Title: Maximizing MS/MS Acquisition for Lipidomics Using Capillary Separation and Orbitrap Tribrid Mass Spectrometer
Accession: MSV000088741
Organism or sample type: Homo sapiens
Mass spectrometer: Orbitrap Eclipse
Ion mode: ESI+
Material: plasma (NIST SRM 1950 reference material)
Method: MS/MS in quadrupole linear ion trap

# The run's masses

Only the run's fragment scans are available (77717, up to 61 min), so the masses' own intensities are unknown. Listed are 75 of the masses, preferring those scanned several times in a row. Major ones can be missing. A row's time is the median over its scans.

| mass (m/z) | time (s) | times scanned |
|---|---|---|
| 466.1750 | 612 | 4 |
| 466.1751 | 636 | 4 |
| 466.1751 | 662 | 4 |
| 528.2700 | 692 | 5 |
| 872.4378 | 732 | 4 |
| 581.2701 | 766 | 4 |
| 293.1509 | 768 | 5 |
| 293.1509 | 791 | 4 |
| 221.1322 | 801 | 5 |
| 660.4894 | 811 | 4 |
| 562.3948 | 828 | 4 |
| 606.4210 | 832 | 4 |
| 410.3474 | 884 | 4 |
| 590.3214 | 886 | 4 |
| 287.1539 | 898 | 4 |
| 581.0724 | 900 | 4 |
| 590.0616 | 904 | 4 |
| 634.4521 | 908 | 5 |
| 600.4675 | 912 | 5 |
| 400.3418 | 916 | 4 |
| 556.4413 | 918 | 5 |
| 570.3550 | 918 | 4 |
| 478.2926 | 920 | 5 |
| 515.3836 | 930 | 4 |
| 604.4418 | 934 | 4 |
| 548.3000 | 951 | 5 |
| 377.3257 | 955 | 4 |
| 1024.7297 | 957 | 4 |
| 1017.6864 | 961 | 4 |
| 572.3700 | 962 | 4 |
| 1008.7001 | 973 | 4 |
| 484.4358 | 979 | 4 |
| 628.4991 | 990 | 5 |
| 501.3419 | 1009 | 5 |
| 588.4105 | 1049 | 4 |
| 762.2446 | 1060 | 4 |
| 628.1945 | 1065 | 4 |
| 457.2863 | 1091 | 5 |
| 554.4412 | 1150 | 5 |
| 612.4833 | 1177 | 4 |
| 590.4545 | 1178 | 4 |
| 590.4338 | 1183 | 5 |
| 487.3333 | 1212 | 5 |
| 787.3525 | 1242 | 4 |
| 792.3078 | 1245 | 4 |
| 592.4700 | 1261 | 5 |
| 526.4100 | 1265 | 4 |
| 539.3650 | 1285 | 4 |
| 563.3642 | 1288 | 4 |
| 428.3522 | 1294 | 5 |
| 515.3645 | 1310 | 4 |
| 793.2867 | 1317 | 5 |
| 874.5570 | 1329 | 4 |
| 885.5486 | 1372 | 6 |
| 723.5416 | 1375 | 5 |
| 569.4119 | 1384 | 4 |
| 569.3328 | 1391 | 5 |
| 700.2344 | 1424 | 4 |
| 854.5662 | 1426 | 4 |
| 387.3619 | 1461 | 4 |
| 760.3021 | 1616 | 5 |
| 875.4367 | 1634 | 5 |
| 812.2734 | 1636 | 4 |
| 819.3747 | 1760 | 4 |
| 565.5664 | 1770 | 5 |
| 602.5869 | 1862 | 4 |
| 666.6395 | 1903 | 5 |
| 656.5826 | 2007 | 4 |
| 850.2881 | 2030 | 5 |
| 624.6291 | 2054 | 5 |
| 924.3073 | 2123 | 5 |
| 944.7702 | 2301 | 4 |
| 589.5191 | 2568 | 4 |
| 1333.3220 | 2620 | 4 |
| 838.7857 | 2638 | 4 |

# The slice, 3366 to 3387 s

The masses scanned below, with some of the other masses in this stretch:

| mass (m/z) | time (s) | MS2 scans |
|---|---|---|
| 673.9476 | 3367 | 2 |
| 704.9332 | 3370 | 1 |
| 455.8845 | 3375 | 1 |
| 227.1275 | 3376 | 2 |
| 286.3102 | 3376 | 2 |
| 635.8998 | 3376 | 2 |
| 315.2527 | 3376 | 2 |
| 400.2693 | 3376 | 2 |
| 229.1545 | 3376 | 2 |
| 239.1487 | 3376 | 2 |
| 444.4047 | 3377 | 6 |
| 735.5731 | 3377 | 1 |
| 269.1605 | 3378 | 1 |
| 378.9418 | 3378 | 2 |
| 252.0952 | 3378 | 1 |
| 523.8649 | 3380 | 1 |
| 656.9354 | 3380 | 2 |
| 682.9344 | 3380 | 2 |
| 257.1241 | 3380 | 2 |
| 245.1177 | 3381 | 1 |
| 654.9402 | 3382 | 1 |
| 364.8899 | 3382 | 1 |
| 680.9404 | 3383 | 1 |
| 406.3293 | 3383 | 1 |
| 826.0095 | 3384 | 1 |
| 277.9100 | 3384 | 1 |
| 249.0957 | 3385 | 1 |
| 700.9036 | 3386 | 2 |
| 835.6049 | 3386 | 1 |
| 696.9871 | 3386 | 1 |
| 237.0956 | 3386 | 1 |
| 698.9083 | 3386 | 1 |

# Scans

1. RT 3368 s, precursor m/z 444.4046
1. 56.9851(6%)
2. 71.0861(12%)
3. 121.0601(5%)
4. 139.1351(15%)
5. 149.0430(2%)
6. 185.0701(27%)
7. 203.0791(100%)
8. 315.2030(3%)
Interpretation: Ion formula probably C26H54NO4+. This scan alone may not settle the call. Some main peaks are unassigned, so the spectrum may be mixed.

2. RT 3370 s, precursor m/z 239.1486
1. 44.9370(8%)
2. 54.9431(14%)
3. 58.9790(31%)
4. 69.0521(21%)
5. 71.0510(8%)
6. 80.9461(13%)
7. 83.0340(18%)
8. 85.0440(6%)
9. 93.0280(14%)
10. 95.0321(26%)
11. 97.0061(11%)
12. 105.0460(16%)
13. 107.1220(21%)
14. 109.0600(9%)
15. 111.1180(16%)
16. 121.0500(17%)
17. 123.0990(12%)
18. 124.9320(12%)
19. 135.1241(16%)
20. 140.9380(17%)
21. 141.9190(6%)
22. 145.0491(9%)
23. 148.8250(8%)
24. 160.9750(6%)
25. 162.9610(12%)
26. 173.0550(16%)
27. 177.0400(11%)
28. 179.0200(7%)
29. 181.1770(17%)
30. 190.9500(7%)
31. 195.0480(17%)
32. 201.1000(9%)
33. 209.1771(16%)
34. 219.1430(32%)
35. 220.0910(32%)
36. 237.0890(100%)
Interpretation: Unknown.

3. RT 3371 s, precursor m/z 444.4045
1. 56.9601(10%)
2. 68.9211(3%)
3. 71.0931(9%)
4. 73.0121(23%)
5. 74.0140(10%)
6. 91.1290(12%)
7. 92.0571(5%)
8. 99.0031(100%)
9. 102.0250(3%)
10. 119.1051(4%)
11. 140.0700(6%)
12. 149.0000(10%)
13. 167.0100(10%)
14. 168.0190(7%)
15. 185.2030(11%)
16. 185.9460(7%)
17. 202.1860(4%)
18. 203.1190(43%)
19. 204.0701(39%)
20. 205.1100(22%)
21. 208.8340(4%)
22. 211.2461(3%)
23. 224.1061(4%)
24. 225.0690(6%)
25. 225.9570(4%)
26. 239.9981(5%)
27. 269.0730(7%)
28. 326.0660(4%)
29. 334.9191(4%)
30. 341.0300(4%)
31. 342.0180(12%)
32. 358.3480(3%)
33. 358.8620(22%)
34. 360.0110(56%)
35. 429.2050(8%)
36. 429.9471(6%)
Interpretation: Ion formula probably C26H54NO4+. This scan alone may not settle the call. Some main peaks are unassigned, so the spectrum may be mixed.

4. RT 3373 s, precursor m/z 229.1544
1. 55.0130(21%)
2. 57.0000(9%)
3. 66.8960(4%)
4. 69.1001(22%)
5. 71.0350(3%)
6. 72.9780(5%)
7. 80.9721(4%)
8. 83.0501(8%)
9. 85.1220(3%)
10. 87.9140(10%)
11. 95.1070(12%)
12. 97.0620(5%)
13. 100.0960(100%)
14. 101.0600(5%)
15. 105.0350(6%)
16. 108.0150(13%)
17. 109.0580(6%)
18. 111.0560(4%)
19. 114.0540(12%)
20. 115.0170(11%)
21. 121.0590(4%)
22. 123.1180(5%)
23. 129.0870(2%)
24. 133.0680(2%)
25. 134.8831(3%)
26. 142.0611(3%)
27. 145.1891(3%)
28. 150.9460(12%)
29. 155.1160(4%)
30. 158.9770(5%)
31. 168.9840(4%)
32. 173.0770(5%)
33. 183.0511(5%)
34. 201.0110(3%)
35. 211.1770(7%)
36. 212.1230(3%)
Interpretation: Ion formula probably C11H21N2O3+. This scan alone may not settle the call.

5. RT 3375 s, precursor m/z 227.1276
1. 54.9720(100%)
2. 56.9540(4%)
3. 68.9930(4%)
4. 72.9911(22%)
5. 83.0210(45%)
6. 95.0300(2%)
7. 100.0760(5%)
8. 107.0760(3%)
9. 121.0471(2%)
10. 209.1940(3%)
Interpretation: Composition C12H19O4+; not identified further. This scan alone may not settle the call. Some main peaks are unassigned, so the spectrum may be mixed.

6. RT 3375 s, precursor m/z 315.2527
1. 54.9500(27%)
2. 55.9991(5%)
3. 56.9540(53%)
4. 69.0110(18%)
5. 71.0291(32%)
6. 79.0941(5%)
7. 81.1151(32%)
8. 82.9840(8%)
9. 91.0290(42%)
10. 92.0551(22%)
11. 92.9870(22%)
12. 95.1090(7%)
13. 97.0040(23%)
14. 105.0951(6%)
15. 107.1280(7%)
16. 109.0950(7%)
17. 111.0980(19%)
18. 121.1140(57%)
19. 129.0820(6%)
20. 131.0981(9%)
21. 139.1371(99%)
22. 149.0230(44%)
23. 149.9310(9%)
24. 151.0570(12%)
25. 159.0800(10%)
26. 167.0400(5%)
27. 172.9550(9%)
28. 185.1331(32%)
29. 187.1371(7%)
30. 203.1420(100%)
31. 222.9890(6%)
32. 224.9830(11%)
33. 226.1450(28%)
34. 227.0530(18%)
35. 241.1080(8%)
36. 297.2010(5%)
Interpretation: Ion formula probably C18H35O4+. This scan alone may not settle the call. Some main peaks are unassigned, so the spectrum may be mixed.

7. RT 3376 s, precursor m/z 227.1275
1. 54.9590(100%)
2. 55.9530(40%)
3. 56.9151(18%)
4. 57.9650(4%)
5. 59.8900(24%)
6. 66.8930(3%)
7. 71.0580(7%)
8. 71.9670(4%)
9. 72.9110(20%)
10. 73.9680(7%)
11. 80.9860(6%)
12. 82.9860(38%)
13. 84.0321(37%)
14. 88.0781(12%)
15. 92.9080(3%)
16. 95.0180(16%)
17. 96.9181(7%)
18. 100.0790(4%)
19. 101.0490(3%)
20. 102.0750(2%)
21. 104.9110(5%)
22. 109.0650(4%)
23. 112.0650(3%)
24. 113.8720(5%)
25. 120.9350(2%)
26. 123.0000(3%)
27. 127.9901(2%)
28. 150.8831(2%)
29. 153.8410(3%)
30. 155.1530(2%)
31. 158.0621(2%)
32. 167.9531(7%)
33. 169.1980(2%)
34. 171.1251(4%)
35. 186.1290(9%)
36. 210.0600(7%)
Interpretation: Composition C12H19O4+; not identified further. This scan alone may not settle the call. Some main peaks are unassigned, so the spectrum may be mixed.

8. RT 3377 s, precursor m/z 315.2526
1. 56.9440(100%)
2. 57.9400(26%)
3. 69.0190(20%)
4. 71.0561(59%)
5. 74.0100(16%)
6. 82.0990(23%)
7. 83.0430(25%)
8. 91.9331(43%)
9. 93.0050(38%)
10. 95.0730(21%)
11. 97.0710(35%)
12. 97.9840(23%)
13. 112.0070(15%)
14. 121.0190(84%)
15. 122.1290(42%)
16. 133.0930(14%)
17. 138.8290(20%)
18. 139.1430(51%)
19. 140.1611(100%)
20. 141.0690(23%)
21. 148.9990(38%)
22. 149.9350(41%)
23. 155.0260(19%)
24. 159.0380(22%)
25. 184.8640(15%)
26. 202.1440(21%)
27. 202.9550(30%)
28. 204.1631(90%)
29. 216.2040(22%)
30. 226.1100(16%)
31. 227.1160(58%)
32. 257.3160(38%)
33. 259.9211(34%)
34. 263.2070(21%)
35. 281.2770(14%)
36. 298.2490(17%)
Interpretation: Composition C18H35O4+; not identified further. This scan alone may not settle the call. Some main peaks are unassigned, so the spectrum may be mixed.

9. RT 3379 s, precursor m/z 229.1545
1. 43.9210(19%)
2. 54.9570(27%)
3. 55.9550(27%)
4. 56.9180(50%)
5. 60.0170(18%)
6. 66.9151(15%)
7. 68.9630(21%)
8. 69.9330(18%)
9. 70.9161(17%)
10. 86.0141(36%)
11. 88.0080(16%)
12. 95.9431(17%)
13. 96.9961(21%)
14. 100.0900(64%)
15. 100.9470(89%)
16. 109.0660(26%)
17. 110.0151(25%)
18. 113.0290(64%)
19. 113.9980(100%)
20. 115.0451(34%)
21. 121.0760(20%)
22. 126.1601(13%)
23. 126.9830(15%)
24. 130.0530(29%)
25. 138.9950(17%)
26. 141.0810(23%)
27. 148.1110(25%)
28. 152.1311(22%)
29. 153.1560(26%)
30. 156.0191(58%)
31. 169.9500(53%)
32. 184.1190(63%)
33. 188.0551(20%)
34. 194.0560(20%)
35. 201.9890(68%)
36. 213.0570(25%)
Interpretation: Ion formula probably C11H21N2O3+. This scan alone may not settle the call. Some main peaks are unassigned, so the spectrum may be mixed.

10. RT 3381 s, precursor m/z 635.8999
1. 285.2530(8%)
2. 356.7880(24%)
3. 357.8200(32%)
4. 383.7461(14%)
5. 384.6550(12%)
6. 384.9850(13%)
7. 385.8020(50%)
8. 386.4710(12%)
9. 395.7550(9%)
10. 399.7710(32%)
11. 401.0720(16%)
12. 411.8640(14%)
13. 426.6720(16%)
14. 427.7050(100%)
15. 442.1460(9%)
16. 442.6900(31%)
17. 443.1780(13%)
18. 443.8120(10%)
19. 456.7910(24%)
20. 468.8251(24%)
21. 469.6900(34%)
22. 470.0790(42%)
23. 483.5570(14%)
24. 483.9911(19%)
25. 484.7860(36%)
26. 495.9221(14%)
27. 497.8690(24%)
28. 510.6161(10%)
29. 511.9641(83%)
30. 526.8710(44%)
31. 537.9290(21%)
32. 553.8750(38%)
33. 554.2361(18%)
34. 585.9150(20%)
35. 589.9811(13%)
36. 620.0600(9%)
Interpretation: Likely inorganic or metal-containing ion. Estimated probability 0.65.

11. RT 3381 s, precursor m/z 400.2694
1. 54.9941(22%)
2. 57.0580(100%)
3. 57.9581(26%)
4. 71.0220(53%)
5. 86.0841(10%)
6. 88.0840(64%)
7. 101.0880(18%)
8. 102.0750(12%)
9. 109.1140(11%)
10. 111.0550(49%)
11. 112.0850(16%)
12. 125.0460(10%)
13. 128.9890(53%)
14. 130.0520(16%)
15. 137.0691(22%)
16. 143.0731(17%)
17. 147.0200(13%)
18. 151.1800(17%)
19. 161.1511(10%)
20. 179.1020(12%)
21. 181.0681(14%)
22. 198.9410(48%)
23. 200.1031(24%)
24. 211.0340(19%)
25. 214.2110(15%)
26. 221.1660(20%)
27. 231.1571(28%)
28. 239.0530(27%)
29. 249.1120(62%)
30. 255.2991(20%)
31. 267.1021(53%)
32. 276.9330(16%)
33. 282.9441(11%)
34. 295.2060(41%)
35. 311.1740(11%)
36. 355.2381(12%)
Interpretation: Not annotated.

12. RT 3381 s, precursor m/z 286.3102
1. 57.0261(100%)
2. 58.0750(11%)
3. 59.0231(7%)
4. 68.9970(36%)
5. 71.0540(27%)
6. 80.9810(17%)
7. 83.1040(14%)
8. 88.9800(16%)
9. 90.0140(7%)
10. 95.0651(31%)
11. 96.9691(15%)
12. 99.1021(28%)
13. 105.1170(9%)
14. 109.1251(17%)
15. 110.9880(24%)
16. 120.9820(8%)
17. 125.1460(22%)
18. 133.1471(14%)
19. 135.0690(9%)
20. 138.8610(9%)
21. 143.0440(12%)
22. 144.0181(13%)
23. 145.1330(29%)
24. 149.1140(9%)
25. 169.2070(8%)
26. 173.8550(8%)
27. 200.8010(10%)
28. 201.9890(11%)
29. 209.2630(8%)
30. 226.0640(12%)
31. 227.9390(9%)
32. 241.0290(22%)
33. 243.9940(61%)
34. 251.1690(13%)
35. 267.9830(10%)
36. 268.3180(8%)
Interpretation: Ion formula probably C18H40NO+. Some main peaks are unassigned, so the spectrum may be mixed.

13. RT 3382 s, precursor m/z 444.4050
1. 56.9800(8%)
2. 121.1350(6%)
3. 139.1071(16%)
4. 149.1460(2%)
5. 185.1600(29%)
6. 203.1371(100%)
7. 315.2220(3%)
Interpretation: Composition C26H54NO4+; not identified further. This scan alone may not settle the call. Some main peaks are unassigned, so the spectrum may be mixed.

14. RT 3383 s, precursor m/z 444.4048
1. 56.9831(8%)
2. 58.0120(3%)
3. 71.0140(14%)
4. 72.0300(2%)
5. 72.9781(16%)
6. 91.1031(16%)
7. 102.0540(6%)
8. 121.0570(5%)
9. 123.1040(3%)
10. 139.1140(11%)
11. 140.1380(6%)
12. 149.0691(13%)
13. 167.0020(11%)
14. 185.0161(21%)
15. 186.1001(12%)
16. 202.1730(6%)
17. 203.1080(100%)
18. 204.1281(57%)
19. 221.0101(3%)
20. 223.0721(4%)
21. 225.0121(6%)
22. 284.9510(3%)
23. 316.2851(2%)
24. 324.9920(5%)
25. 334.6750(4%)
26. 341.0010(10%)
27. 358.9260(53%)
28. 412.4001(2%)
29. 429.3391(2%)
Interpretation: Ion formula probably C26H54NO4+. Some main peaks are unassigned, so the spectrum may be mixed.

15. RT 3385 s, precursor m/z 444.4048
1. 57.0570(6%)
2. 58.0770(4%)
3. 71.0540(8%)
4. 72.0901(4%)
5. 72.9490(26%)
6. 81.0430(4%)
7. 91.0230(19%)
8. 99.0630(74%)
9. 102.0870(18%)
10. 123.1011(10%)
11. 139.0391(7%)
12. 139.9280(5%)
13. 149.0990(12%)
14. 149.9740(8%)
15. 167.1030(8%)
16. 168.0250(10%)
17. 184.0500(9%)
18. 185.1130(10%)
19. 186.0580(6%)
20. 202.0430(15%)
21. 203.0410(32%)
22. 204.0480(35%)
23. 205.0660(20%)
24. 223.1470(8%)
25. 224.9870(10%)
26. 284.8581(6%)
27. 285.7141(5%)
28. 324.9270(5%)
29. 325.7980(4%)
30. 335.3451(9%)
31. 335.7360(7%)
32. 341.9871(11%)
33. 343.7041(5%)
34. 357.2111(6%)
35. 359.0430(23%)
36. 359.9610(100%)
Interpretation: Ion formula probably C26H54NO4+. Some main peaks are unassigned, so the spectrum may be mixed.

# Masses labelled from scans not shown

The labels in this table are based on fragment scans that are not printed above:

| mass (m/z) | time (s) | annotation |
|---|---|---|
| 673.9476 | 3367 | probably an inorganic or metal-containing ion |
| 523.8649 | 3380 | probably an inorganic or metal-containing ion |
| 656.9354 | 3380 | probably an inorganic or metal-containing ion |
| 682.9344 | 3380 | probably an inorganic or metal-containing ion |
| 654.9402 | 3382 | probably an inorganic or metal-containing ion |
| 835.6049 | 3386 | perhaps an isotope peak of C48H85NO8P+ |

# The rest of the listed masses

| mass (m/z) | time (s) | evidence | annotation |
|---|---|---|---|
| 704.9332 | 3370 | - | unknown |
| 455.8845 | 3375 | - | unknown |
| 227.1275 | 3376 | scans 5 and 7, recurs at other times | probably C12H19O4+ (the spectrum may be mixed) (perhaps background, or a peak's tail) |
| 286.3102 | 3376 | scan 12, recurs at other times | tentatively C18H40NO+ (the spectrum may be mixed) (perhaps background, or a peak's tail) |
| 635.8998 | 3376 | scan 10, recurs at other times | probably an inorganic or metal-containing ion (perhaps background, or a peak's tail) |
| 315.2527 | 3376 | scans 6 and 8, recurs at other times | tentatively C18H35O4+ (the spectrum may be mixed) (perhaps background, or a peak's tail) |
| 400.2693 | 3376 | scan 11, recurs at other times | unknown (perhaps background, or a peak's tail) |
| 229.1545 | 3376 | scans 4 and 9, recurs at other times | tentatively C11H21N2O3+ (perhaps background, or a peak's tail) |
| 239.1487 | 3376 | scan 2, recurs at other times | unknown (perhaps background, or a peak's tail) |
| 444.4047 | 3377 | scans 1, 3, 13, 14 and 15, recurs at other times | tentatively C26H54NO4+ (the spectrum may be mixed) (perhaps background, or a peak's tail) |
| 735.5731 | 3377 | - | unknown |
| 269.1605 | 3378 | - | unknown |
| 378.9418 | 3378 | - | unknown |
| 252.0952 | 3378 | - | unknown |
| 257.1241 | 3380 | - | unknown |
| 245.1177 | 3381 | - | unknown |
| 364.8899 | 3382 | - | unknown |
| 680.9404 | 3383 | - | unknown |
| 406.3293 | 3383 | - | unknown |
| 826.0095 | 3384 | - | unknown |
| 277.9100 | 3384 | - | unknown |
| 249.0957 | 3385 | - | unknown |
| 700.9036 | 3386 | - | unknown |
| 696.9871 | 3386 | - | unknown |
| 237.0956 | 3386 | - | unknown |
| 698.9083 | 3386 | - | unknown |